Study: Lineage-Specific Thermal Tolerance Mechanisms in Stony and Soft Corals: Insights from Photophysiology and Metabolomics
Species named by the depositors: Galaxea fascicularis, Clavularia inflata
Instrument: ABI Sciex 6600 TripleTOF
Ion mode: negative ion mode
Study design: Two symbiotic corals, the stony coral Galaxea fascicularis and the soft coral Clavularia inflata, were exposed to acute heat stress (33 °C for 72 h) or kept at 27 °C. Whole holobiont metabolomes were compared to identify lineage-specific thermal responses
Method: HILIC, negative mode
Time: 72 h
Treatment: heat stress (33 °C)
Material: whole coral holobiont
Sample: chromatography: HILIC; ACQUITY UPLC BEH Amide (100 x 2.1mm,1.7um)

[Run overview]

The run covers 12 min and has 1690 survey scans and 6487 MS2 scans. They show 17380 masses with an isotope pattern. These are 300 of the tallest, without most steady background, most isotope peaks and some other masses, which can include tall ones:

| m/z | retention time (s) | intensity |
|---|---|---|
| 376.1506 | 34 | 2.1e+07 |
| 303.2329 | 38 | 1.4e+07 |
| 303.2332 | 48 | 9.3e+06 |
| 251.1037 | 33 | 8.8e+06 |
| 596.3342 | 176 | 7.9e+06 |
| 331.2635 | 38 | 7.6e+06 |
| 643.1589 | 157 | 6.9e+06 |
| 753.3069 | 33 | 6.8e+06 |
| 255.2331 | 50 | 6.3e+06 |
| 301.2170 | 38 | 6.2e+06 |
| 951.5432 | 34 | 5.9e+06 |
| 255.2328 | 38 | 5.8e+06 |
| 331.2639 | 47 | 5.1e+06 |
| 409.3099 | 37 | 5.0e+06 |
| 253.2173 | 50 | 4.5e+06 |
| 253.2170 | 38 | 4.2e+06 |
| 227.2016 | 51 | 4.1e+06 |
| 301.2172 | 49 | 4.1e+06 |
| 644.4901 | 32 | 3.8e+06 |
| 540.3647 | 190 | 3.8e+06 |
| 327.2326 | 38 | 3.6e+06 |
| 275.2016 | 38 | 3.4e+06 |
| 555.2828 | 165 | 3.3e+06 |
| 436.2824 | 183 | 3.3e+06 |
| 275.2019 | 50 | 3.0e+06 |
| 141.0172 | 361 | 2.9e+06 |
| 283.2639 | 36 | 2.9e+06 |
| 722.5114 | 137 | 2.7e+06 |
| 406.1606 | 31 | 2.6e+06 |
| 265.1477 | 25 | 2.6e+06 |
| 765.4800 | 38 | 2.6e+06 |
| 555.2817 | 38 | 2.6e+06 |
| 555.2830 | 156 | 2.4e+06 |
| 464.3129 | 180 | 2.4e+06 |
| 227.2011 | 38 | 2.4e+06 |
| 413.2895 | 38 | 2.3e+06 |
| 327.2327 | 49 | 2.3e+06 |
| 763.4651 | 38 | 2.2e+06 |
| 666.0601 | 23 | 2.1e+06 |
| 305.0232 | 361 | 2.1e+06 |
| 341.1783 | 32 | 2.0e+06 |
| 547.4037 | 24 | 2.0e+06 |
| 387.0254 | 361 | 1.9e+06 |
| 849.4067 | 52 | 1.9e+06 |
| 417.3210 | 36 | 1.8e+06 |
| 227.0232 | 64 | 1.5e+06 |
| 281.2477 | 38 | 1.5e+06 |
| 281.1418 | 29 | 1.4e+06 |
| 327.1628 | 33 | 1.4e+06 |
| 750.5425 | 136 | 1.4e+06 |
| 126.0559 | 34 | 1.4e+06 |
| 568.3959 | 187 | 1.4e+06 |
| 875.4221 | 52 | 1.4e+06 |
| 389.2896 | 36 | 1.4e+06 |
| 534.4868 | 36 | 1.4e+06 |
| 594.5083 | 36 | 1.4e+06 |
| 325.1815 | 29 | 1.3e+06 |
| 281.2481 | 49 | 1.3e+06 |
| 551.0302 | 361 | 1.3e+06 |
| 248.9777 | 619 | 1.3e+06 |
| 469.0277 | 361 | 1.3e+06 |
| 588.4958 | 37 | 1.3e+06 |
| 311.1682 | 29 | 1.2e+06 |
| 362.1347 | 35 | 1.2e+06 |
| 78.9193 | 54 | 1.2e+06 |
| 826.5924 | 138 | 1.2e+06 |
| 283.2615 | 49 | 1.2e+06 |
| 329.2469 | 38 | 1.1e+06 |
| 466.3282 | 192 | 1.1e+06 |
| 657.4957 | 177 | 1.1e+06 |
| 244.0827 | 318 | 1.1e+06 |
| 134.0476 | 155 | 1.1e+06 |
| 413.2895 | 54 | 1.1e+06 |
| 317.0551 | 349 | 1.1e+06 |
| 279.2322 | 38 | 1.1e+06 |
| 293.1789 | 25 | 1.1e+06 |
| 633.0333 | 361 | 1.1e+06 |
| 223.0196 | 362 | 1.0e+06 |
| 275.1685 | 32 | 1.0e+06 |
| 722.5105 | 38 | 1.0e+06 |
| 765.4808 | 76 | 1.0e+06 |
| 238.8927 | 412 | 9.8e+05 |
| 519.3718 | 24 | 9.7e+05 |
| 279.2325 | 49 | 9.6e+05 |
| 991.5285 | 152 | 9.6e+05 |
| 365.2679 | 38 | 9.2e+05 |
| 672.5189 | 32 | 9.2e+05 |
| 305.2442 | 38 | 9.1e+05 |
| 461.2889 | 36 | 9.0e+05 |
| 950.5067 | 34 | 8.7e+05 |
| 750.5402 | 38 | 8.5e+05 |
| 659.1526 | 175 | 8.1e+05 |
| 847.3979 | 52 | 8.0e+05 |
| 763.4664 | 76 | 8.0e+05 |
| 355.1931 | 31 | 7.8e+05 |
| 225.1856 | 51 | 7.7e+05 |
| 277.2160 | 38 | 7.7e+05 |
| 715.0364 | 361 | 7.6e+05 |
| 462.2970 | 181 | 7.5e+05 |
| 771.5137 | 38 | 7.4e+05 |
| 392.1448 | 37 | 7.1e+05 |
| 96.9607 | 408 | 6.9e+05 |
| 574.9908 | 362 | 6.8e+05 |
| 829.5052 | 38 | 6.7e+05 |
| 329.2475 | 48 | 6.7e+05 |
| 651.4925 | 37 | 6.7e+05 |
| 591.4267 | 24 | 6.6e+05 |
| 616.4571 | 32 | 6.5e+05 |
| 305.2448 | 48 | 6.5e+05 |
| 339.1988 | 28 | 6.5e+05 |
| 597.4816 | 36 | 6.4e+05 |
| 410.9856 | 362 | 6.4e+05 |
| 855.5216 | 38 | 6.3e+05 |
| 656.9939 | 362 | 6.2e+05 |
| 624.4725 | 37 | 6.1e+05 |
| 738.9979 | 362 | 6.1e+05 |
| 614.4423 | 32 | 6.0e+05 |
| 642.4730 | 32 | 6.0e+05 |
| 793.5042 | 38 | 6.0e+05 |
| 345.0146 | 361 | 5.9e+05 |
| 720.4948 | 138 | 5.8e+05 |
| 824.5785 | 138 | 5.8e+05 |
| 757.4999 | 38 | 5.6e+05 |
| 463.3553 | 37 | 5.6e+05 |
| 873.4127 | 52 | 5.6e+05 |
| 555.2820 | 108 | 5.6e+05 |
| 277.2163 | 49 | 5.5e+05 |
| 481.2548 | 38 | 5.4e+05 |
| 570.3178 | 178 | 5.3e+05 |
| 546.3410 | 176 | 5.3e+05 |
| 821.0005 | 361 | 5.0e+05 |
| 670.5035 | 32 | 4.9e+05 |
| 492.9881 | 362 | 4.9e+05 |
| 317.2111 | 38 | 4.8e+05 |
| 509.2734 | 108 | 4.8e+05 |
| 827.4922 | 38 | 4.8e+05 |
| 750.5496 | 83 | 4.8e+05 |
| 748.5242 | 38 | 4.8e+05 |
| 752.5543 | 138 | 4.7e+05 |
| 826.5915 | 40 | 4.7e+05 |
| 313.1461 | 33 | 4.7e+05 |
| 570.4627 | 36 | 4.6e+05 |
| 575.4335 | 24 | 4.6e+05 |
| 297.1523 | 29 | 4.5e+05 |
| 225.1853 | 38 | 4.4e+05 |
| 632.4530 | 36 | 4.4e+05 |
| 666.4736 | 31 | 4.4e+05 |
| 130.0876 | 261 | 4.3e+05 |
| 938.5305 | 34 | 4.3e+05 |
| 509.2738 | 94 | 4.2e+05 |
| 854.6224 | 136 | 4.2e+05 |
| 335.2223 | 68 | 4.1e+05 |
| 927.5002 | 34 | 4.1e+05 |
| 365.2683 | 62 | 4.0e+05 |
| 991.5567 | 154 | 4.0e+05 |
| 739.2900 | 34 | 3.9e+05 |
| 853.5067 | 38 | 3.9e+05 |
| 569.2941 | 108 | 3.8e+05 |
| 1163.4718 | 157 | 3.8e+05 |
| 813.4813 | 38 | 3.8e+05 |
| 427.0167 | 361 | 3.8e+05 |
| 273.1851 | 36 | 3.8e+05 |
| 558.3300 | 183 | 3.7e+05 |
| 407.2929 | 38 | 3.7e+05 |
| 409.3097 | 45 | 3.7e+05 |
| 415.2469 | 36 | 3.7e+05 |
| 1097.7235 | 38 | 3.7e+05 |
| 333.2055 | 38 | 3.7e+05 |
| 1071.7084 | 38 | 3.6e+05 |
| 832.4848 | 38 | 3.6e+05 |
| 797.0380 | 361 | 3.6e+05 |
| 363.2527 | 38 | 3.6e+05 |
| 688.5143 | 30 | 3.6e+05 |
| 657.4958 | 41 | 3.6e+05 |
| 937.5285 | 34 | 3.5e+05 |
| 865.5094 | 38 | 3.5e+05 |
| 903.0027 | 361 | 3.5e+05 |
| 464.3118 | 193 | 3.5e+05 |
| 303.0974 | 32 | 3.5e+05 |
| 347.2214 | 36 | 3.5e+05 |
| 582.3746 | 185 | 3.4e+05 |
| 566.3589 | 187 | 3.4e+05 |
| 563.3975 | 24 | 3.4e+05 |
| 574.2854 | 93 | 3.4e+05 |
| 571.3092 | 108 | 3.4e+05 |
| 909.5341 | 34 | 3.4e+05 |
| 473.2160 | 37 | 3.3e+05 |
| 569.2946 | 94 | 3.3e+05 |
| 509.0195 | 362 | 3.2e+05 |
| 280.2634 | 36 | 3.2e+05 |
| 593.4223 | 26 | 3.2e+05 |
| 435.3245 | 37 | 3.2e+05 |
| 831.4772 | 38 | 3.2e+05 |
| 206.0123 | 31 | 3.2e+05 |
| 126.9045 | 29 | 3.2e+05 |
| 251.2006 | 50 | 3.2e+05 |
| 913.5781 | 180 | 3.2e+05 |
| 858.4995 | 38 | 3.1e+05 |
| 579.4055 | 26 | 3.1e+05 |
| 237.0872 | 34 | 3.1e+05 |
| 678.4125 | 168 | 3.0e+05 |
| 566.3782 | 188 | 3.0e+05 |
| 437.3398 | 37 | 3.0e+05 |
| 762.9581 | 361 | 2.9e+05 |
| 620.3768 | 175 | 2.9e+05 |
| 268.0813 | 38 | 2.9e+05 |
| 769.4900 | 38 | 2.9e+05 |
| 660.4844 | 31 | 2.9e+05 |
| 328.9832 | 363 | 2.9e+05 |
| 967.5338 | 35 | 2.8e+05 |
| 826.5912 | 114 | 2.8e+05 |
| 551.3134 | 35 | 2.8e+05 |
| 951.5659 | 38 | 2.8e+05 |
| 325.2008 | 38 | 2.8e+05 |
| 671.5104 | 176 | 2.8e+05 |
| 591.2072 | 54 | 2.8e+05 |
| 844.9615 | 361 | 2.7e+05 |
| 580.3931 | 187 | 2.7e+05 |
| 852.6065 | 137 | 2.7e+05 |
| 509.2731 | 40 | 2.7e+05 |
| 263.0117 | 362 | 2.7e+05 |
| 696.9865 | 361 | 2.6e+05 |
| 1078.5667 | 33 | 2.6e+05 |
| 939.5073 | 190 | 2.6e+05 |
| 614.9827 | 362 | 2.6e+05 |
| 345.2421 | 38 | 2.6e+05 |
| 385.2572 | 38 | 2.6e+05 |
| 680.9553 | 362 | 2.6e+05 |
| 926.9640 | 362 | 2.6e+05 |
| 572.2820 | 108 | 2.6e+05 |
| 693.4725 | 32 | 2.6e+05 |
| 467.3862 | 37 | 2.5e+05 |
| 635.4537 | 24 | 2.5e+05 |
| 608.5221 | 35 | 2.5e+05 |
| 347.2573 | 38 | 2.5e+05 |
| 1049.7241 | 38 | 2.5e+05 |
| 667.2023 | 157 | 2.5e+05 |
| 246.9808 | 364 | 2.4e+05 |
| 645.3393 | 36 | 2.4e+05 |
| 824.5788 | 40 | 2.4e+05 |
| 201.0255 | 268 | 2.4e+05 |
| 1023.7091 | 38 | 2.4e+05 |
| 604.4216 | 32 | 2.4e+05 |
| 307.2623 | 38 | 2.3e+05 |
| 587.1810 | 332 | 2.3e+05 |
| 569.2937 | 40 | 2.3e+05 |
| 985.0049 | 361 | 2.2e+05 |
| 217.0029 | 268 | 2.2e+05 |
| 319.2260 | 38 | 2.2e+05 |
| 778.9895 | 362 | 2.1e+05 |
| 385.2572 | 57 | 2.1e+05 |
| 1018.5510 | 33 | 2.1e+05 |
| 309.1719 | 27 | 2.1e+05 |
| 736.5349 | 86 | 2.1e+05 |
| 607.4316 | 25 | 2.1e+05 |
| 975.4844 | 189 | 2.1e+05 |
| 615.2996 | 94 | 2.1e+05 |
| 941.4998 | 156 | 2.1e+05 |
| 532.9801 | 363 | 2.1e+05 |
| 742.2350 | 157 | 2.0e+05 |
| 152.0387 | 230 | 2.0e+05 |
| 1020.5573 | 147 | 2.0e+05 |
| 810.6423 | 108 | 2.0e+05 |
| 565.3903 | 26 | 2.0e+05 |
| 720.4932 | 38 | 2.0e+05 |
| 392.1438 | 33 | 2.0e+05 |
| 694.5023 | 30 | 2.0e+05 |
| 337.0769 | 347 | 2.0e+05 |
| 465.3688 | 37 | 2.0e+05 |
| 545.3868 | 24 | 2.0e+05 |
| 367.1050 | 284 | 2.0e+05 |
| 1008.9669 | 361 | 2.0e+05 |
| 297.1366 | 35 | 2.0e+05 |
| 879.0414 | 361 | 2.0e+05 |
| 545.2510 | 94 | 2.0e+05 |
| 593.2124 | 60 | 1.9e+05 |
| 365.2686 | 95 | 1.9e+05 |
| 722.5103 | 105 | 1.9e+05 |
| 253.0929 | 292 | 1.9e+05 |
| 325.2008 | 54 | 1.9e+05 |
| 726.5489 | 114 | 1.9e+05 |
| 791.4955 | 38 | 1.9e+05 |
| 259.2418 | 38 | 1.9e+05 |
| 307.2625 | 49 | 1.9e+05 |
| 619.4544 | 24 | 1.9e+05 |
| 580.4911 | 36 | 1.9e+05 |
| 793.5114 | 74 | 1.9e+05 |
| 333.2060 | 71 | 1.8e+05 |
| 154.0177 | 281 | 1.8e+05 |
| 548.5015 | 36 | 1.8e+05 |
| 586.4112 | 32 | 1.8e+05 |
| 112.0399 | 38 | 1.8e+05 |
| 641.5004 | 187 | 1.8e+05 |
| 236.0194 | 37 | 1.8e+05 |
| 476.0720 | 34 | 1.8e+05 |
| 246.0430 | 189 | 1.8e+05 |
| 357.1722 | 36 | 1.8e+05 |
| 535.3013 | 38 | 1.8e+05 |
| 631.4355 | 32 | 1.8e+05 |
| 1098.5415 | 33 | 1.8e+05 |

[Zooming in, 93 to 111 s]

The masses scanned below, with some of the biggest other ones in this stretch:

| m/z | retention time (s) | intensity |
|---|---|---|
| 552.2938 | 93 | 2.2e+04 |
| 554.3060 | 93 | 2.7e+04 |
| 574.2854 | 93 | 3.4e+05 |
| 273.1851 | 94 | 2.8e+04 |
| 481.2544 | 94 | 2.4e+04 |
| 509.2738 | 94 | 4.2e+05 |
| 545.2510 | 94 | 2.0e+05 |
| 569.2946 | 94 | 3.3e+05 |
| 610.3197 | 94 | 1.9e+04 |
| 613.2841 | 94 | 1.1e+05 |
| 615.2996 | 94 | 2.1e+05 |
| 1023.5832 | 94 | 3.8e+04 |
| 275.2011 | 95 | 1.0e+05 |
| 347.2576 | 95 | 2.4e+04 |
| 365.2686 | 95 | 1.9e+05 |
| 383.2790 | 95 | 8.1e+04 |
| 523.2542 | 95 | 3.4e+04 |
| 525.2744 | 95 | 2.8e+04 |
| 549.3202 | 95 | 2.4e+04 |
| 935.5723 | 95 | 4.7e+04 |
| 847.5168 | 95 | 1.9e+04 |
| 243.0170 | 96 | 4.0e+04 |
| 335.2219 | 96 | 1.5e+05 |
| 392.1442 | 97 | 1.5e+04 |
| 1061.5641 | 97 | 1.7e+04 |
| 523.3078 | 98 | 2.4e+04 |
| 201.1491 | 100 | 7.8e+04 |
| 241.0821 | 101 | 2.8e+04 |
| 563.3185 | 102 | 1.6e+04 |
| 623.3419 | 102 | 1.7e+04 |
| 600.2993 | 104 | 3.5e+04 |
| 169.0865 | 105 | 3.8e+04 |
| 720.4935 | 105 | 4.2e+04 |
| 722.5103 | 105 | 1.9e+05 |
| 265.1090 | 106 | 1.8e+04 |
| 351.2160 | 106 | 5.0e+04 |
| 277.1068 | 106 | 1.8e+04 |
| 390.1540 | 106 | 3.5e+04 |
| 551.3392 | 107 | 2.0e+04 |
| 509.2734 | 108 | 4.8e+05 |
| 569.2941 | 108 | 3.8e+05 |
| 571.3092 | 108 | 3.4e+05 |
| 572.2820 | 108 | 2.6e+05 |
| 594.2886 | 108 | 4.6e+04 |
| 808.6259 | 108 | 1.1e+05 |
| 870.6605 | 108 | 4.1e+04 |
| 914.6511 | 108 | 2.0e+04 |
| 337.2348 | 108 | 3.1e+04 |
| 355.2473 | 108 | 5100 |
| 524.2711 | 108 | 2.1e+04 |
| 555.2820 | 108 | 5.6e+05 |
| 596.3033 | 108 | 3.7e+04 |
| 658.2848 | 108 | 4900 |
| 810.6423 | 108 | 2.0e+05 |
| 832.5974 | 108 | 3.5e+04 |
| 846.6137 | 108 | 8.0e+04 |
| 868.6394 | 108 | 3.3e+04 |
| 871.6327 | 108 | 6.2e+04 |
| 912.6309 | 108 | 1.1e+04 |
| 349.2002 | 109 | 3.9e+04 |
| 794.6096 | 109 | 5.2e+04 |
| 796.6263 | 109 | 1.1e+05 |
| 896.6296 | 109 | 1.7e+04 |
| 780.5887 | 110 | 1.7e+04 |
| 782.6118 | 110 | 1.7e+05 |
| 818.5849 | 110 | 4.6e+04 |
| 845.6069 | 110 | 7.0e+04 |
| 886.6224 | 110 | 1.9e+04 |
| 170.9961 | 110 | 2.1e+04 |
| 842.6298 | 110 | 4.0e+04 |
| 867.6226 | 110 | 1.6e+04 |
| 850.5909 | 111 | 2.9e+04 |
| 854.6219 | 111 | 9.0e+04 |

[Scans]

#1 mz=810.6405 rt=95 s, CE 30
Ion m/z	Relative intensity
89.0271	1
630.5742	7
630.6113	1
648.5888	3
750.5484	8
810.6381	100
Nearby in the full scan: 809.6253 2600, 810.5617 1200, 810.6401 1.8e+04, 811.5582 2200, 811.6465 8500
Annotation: Ion formula probably C47H88NO9-.
Peaks:
- m/z 648.5888 C41H78NO4-
- m/z 810.6381 C47H88NO9- precursor

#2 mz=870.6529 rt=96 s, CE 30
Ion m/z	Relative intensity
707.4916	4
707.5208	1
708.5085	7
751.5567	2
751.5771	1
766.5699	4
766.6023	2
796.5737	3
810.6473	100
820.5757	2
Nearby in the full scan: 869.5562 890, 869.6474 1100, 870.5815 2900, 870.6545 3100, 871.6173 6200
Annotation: Comes out with scan 1, and together they fit one molecule, C47H89NO9, as [M-H]- there and [M+CH3COO]- here. Probably HexCer 41:2;O3, C47H89NO9, as [M+CH3COO]-.
Peaks:
- m/z 810.6473 C47H88NO9-

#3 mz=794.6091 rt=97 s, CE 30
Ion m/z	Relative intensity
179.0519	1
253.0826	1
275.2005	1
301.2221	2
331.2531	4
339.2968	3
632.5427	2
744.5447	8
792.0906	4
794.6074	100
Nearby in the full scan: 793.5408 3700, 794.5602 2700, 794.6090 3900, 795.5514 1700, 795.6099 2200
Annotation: A weak lead: HexCer 40:3;O3, C46H85NO9, [M-H]-. A better scan would help confirm this.
Peaks:
- m/z 179.0519 C13H7O-
- m/z 275.2005 C18H27O2-
- m/z 794.6074 C46H84NO9- precursor

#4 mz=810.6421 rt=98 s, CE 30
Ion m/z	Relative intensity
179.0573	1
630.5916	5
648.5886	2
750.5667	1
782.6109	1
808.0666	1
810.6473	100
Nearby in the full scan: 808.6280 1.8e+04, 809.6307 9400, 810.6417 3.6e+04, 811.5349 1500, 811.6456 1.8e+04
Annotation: Appears at about the same time as scan 2, and the two masses fit one molecule, C47H89NO9, as [M+CH3COO]- there and [M-H]- here. Probably HexCer 41:2;O3, C47H89NO9, as [M-H]-. A better scan would help confirm this.
Peaks:
- m/z 179.0573 C6H11O6-
- m/z 630.5916 C45H76N-
- m/z 648.5886 C41H78NO4-
- m/z 782.6109 C45H84NO9-
- m/z 810.6473 C47H88NO9- precursor

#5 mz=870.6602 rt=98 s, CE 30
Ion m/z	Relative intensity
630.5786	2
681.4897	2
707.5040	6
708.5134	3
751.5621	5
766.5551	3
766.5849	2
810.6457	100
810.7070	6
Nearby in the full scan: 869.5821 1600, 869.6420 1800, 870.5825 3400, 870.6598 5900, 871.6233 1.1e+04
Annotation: Comes out with scan 1, and together they fit one molecule, C47H89NO9, as [M-H]- there and [M+CH3COO]- here. That would make the ion C49H92NO11-.
Peaks:
- m/z 810.6457 C47H88NO9-

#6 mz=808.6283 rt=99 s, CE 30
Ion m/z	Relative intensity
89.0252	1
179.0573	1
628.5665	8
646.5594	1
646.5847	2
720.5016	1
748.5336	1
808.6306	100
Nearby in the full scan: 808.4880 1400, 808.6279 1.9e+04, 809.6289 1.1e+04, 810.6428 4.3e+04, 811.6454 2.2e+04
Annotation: Ion C47H86NO9-, likely [M-H]- of C47H87NO9; structure open.
Peaks:
- m/z 89.0252 C3H5O3-
- m/z 179.0573 C6H11O6-
- m/z 628.5665 C41H74NO3-
- m/z 646.5847 C45H76NO-
- m/z 808.6306 C47H86NO9- precursor

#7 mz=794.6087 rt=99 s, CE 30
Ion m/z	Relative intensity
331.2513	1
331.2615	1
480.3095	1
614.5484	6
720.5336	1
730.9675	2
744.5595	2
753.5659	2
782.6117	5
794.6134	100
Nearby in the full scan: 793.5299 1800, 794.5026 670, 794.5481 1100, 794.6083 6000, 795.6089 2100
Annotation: Probably HexCer 40:3;O3, C46H85NO9, as [M-H]-.
Peaks:
- m/z 331.2615 C22H35O2-
- m/z 614.5484 C40H72NO3-
- m/z 720.5336 C42H74NO8-
- m/z 794.6134 C46H84NO9- precursor

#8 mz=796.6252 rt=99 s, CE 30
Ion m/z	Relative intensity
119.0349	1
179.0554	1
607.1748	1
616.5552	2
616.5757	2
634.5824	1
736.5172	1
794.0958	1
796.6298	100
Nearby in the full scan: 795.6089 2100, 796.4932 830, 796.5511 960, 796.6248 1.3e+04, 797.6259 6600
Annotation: Ion C46H86NO9-, likely [M-H]- of C46H87NO9; structure open. A better scan would help confirm this.
Peaks:
- m/z 119.0349 C4H7O4-
- m/z 179.0554 C6H11O6-
- m/z 616.5552 C36H74NO6-
- m/z 616.5757 C44H74N-
- m/z 634.5824 C40H76NO4-
- m/z 796.6298 C46H86NO9- precursor

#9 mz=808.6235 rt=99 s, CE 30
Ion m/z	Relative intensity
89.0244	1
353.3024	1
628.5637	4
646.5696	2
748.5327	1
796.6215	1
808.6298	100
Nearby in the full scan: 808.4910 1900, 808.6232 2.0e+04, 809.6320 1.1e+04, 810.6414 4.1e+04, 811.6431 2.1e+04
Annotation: Ion C47H86NO9-, likely [M-H]- of C47H87NO9; structure open. Class: Sphingolipids. A better scan would help confirm this.
Peaks:
- m/z 89.0244 C3H5O3-
- m/z 353.3024 C22H41O3-
- m/z 628.5637 C41H74NO3-
- m/z 808.6298 C47H86NO9- precursor

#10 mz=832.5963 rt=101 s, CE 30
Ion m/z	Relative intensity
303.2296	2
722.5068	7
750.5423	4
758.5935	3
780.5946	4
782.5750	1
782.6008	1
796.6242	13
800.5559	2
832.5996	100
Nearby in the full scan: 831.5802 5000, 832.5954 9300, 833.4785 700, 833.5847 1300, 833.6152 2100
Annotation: Comes out with scan 8, and together they fit one molecule, C46H87NO9, as [M-H]- there and [M+Cl]- here. Probably HexCer 40:2;O3, C46H87NO9, as [M+Cl]-. This ion alone may not settle the call.
Peaks:
- m/z 303.2296 C20H31O2-
- m/z 750.5423 C44H77ClNO6-
- m/z 782.5750 C45H81ClNO7-
- m/z 796.6242 C46H86NO9-
- m/z 832.5996 C46H87ClNO9- precursor

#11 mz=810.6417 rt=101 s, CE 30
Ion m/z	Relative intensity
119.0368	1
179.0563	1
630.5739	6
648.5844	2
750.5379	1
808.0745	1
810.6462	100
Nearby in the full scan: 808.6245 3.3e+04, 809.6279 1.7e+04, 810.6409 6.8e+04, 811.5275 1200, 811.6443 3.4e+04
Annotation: Comes out with scan 2, and together they fit one molecule, C47H89NO9, as [M+CH3COO]- there and [M-H]- here. Probably HexCer 41:2;O3, C47H89NO9, as [M-H]-.
Peaks:
- m/z 179.0563 C6H11O6-
- m/z 810.6462 C47H88NO9- precursor

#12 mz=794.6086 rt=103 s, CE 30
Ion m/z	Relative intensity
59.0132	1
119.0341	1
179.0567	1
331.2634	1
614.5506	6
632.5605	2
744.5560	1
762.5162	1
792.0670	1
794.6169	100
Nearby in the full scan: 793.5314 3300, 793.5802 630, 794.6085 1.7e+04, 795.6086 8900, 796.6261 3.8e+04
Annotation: Probably HexCer 40:3;O3, C46H85NO9, as [M-H]-. A better scan would help confirm this.
Peaks:
- m/z 59.0132 C2H3O2-
- m/z 119.0341 C4H7O4-
- m/z 179.0567 C6H11O6-
- m/z 331.2634 C22H35O2-
- m/z 614.5506 C40H72NO3-
- m/z 632.5605 C40H74NO4-
- m/z 794.6169 C46H84NO9- precursor

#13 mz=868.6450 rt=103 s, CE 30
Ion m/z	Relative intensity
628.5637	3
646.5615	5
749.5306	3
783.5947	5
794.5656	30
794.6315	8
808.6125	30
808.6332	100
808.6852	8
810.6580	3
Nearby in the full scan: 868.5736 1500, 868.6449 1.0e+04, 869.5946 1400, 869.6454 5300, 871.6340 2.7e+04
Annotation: Ion formula probably C49H90NO11-. This ion alone may not settle the call.
Peaks:
- m/z 646.5615 C37H76NO7-
- m/z 783.5947 C45H83O10-
- m/z 808.6332 C47H86NO9-

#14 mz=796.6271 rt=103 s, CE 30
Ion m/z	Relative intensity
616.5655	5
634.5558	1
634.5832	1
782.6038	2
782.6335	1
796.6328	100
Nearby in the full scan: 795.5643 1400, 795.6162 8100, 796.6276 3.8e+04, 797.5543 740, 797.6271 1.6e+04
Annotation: Elutes with scan 10, and together they fit one molecule, C46H87NO9, as [M+Cl]- there and [M-H]- here. That would make the ion C46H86NO9-.
Peaks:
- m/z 616.5655 C40H74NO3-
- m/z 634.5832 C40H76NO4-
- m/z 796.6328 C46H86NO9- precursor

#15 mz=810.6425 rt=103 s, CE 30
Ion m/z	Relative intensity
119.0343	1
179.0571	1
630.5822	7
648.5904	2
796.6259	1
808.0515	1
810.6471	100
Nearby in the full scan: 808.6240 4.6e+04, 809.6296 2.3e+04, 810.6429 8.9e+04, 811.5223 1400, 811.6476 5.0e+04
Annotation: Appears at about the same time as scan 2, and the two masses fit one molecule, C47H89NO9, as [M+CH3COO]- there and [M-H]- here. [M-H]- of HexCer 41:2;O3, C47H89NO9.
Peaks:
- m/z 119.0343 C4H7O4-
- m/z 179.0571 C6H11O6-
- m/z 630.5822 C41H76NO3-
- m/z 648.5904 C41H78NO4-
- m/z 796.6259 C46H86NO9-
- m/z 810.6471 C47H88NO9- precursor

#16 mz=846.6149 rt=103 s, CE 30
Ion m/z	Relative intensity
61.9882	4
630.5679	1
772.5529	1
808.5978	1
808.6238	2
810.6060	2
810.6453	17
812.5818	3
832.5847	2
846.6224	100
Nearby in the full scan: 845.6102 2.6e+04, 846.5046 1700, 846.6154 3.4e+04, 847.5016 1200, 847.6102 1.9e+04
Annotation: Appears at about the same time as scan 2, and the two masses fit one molecule, C47H89NO9, as [M+CH3COO]- there and [M+Cl]- here. The ion is then C47H89ClNO9-.
Peaks:
- m/z 772.5529 C43H79ClNO8-
- m/z 808.5978 C44H87ClNO9-
- m/z 810.6060 C47H85ClNO7-
- m/z 810.6453 C47H88NO9-
- m/z 812.5818 C46H83ClNO8-
- m/z 846.6224 C47H89ClNO9- precursor

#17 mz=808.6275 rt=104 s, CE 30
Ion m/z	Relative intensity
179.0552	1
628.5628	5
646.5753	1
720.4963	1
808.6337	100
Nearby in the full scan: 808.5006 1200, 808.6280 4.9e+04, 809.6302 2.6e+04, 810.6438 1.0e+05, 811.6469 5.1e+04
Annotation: Ion C47H86NO9-, likely [M-H]- of C47H87NO9; structure open.
Peaks:
- m/z 179.0552 C6H11O6-
- m/z 628.5628 C41H74NO3-
- m/z 646.5753 C41H76NO4-
- m/z 808.6337 C47H86NO9- precursor

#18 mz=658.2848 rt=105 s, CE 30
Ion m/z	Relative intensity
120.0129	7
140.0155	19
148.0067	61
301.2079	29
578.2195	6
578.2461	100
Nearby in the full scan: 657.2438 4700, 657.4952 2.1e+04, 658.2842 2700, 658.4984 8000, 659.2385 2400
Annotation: Candidate ion formulas, none certain: C27H49NO15P- 0.16. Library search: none. The spectrum may be mixed.

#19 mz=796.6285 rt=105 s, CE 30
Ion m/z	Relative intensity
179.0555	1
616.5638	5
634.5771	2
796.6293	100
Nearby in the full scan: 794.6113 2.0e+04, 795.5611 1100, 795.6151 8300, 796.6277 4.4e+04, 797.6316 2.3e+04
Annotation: Elutes with scan 10, and the two masses fit one molecule, C46H87NO9, as [M+Cl]- there and [M-H]- here. So this ion is probably C46H86NO9-.
Peaks:
- m/z 179.0555 C6H11O6-
- m/z 616.5638 C40H74NO3-
- m/z 634.5771 C40H76NO4-
- m/z 796.6293 C46H86NO9- precursor

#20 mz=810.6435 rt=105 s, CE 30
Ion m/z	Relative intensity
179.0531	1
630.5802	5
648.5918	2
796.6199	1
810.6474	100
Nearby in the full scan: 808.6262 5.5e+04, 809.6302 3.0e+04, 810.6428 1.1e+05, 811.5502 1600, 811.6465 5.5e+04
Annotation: Comes out with scan 2, and together they fit one molecule, C47H89NO9, as [M+CH3COO]- there and [M-H]- here. Probably HexCer 41:2;O3, C47H89NO9, as [M-H]-.
Peaks:
- m/z 630.5802 C41H76NO3-
- m/z 648.5918 C41H78NO4-
- m/z 796.6199 C46H86NO9-
- m/z 810.6474 C47H88NO9- precursor

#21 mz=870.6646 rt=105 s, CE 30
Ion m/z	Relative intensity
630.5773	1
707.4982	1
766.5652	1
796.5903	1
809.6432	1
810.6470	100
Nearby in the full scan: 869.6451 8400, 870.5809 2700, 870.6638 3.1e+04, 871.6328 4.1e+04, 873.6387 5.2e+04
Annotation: Elutes with scan 1, and the two masses fit one molecule, C47H89NO9, as [M-H]- there and [M+CH3COO]- here. The ion is then C49H92NO11-.
Peaks:
- m/z 810.6470 C47H88NO9-

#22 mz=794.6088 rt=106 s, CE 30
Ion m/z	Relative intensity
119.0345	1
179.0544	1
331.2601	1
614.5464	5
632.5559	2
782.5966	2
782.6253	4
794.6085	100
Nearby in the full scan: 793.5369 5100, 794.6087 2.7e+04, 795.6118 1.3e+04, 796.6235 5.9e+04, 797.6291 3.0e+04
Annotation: Ion C46H84NO9-, likely [M-H]- of C46H85NO9; structure open.
Peaks:
- m/z 119.0345 C4H7O4-
- m/z 179.0544 C6H11O6-
- m/z 331.2601 C22H35O2-
- m/z 614.5464 C40H72NO3-
- m/z 632.5559 C40H74NO4-
- m/z 794.6085 C46H84NO9- precursor

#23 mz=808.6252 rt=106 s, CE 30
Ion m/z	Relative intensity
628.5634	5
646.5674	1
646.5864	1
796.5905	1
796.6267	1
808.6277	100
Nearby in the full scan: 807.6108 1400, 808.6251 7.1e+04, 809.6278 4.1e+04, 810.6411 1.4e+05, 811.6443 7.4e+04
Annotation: Probably HexCer 41:3;O3, C47H87NO9, as [M-H]-.
Peaks:
- m/z 628.5634 C41H74NO3-
- m/z 646.5864 C45H76NO-
- m/z 808.6277 C47H86NO9- precursor

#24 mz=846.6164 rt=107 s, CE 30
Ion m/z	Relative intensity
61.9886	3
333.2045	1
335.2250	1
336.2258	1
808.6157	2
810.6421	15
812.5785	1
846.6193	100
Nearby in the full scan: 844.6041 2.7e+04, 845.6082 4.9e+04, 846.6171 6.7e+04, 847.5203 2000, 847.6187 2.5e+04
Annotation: Appears at about the same time as scan 2, and the two masses fit one molecule, C47H89NO9, as [M+CH3COO]- there and [M+Cl]- here. That would make the ion C47H89ClNO9-.
Peaks:
- m/z 333.2045 C20H29O4-
- m/z 810.6421 C47H88NO9-
- m/z 812.5785 C46H83ClNO8-
- m/z 846.6193 C47H89ClNO9- precursor

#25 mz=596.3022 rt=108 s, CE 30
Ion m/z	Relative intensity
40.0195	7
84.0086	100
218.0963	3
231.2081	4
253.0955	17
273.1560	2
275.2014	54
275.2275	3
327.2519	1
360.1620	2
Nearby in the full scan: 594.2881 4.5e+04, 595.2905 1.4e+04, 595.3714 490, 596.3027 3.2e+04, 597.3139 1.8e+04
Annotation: By mass alone: 84.0086 C3H2NO2-, 40.0195 C2H2N-. No confident formula. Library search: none.

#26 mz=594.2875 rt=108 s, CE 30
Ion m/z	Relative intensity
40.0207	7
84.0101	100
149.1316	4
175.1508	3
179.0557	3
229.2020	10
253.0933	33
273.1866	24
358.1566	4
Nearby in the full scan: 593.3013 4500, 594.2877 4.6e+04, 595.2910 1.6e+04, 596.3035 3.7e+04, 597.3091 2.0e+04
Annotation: By mass alone: 84.0101 C3H2NO2-, 40.0207 C2H2N-. Candidate ion formulas, none certain: C37H40NO6- 0.10. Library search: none.

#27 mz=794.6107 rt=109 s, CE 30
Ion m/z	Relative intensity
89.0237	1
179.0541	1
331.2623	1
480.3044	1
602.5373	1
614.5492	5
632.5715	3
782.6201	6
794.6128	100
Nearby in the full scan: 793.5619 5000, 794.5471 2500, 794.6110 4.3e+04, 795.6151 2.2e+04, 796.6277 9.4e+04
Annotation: Probably HexCer 40:3;O3, C46H85NO9, as [M-H]-.
Peaks:
- m/z 89.0237 C3H5O3-
- m/z 179.0541 C6H11O6-
- m/z 331.2623 C22H35O2-
- m/z 602.5373 C35H72NO6-
- m/z 614.5492 C40H72NO3-
- m/z 632.5715 C44H74NO-
- m/z 794.6128 C46H84NO9- precursor

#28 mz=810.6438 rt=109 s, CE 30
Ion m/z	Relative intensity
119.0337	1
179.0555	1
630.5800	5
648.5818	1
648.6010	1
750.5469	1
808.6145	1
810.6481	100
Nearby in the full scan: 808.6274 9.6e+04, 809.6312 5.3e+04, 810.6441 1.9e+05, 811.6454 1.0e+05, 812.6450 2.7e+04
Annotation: This mass peaks at the same time as that of scan 2, and the two masses fit one molecule, C47H89NO9, as [M+CH3COO]- there and [M-H]- here. [M-H]- of HexCer 41:2;O3, C47H89NO9.
Peaks:
- m/z 119.0337 C4H7O4-
- m/z 179.0555 C6H11O6-
- m/z 630.5800 C41H76NO3-
- m/z 648.5818 C37H78NO7-
- m/z 648.6010 C45H78NO-
- m/z 810.6481 C47H88NO9- precursor

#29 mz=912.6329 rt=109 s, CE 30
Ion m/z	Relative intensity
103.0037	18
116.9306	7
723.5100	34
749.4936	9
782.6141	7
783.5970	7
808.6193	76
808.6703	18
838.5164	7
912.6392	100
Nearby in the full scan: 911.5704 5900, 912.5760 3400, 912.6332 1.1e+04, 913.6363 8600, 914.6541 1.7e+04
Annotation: Ion formula probably C50H91NO11P-. This ion alone may not settle the call.
Peaks:
- m/z 103.0037 C3H3O4-
- m/z 749.4936 C39H74O11P-
- m/z 808.6193 C47H87NO7P-
- m/z 808.6703 C48H90NO8-
- m/z 912.6392 C50H91NO11P- precursor

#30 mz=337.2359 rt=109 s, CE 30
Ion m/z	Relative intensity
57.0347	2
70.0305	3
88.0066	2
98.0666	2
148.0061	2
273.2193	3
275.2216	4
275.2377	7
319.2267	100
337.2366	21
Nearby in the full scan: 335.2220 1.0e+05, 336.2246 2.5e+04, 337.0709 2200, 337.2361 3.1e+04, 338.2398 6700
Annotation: Composition C20H33O4-; not identified further.
Peaks:
- m/z 275.2377 C19H31O-
- m/z 319.2267 C20H31O3-
- m/z 337.2366 C20H33O4- precursor

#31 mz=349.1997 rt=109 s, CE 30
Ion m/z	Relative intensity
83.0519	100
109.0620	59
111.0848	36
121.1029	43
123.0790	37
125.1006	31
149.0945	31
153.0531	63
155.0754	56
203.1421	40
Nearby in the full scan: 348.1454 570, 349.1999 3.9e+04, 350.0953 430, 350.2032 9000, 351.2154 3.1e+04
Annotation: Ion formula probably C20H29O5-.

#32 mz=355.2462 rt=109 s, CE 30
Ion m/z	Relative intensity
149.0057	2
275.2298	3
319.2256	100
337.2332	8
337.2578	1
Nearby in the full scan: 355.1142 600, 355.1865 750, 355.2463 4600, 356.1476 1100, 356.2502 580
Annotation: Composition C20H35O5-; not identified further.
Candidates for C20H36O5 [M-H]-, with the chance of each:
- 13,14-dihydro Prostaglandin E1, CCCCCC(O)CCC1C(O)CC(=O)C1CCCCCCC(=O)O, p=12%
- not listed, p=88%
Peaks:
- m/z 319.2256 C20H31O3-

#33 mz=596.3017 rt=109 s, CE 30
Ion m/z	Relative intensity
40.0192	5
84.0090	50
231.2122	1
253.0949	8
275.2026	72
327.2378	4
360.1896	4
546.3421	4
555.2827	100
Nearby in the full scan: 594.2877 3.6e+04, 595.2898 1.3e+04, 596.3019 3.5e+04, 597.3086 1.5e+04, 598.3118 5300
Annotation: By mass alone: 84.0090 C3H2NO2-, 40.0192 C2H2N-. Candidate ion formulas, none certain: C30H46NO11- 0.12. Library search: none.

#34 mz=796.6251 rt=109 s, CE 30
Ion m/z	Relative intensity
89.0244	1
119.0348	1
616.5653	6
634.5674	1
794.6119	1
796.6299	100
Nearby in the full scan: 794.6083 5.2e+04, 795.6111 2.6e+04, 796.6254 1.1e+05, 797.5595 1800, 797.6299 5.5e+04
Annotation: Appears at about the same time as scan 10, and together they fit one molecule, C46H87NO9, as [M+Cl]- there and [M-H]- here. Going by this scan only: Neutral losses: C6H10O5 to 634.5674, C6H12O6 to 616.5653. No confident formula. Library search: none.

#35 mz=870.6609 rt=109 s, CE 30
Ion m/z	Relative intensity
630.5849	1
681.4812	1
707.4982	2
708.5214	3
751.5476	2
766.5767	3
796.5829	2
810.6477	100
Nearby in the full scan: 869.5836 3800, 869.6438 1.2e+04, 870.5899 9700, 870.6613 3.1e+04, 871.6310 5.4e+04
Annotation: This mass peaks at the same time as that of scan 1, and together they fit one molecule, C47H89NO9, as [M-H]- there and [M+CH3COO]- here. So this ion is probably C49H92NO11-.
Peaks:
- m/z 810.6477 C47H88NO9-

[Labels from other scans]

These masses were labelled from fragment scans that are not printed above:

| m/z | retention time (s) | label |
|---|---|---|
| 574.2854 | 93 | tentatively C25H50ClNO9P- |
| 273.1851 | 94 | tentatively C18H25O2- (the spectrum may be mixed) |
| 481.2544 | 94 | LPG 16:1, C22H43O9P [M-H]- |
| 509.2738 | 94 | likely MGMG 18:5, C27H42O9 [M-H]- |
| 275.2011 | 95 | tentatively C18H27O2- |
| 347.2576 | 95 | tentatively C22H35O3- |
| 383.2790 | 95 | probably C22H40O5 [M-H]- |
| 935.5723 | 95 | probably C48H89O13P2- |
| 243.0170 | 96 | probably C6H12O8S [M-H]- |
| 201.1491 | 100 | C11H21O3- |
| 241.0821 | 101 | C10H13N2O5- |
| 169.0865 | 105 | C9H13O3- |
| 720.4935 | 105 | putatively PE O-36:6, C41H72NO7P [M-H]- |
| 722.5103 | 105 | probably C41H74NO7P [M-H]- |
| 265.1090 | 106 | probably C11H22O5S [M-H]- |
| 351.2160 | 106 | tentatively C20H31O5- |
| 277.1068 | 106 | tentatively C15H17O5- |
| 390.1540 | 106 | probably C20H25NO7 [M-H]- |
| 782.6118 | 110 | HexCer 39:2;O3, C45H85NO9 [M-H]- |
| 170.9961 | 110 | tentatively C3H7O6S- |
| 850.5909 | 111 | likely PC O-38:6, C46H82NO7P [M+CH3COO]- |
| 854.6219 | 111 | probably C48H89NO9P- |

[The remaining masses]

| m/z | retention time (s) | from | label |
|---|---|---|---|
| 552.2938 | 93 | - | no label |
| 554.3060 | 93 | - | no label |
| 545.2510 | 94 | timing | probably [M+Cl]- of the molecule that gives 509.2738 (likely MGMG 18:5) |
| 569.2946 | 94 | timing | probably [M+CH3COO]- of the molecule that gives 509.2738 (likely MGMG 18:5) |
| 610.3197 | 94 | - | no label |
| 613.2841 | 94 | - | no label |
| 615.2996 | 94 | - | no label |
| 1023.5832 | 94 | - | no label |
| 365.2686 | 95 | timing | probably [M-H-H2O]- of the molecule that gives 383.2790 (C22H40O5) |
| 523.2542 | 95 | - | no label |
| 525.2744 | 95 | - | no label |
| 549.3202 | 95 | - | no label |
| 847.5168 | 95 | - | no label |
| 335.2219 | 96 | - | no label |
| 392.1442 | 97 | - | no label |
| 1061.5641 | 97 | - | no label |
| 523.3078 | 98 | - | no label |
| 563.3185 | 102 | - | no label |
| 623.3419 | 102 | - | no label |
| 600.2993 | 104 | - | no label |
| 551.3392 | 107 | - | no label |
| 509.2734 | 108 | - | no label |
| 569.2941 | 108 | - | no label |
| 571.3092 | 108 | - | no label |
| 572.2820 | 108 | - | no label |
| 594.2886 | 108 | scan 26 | no label |
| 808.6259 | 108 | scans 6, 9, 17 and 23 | likely HexCer 41:3;O3, C47H87NO9 [M-H]- |
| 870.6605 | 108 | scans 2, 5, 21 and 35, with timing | probably [M+CH3COO]- of the molecule that gives 810.6423 (likely HexCer 41:2;O3) |
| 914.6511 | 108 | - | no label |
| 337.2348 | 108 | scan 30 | C20H33O4- |
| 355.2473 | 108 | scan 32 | C20H35O5- |
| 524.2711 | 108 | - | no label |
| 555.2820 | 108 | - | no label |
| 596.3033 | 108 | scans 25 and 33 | no label |
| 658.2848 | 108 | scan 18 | no label |
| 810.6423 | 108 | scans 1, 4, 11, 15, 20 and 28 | likely HexCer 41:2;O3, C47H89NO9 [M-H]- |
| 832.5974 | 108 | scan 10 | likely HexCer 40:2;O3, C46H87NO9 [M+Cl]- |
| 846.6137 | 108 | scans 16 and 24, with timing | probably [M+Cl]- of the molecule that gives 810.6423 (likely HexCer 41:2;O3) |
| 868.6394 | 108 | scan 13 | tentatively C49H90NO11- |
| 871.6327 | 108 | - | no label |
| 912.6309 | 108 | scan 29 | tentatively C50H91NO11P- |
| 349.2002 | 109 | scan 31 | tentatively C20H29O5- |
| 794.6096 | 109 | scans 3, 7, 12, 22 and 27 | likely HexCer 40:3;O3, C46H85NO9 [M-H]- |
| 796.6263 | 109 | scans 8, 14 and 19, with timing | probably [M-H]- of the molecule that gives 832.5974 (likely HexCer 40:2;O3) |
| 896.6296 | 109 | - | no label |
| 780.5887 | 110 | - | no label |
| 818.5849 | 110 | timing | probably [M+Cl]- of the molecule that gives 782.6118 (HexCer 39:2;O3) |
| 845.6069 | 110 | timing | probably [M+NO3]- of the molecule that gives 782.6118 (HexCer 39:2;O3) |
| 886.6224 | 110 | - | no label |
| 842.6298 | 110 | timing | probably [M+HCOO]- of the molecule that gives 832.5974 (likely HexCer 40:2;O3) |
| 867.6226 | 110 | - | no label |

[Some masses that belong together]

- At 94 s, 3 masses probably come from one molecule, likely MGMG 18:5 (C27H42O9): 509.2738 [M-H]-, 569.2946 [M+CH3COO]- and 545.2510 [M+Cl]-.
- At 95 s, 2 masses probably come from one molecule, C22H40O5: 383.2790 [M-H]- and 365.2686 [M-H-H2O]-.
- At 108 s, 3 masses probably come from one molecule, likely HexCer 41:2;O3 (C47H89NO9): 810.6423 [M-H]-, 870.6605 [M+CH3COO]- and 846.6137 [M+Cl]-.
- At 108 s, 3 masses probably come from one molecule, likely HexCer 40:2;O3 (C46H87NO9): 832.5974 [M+Cl]-, 796.6263 [M-H]- and 842.6298 [M+HCOO]-.
- At 110 s, 3 masses probably come from one molecule, HexCer 39:2;O3 (C45H85NO9): 782.6118 [M-H]-, 818.5849 [M+Cl]- and 845.6069 [M+NO3]-.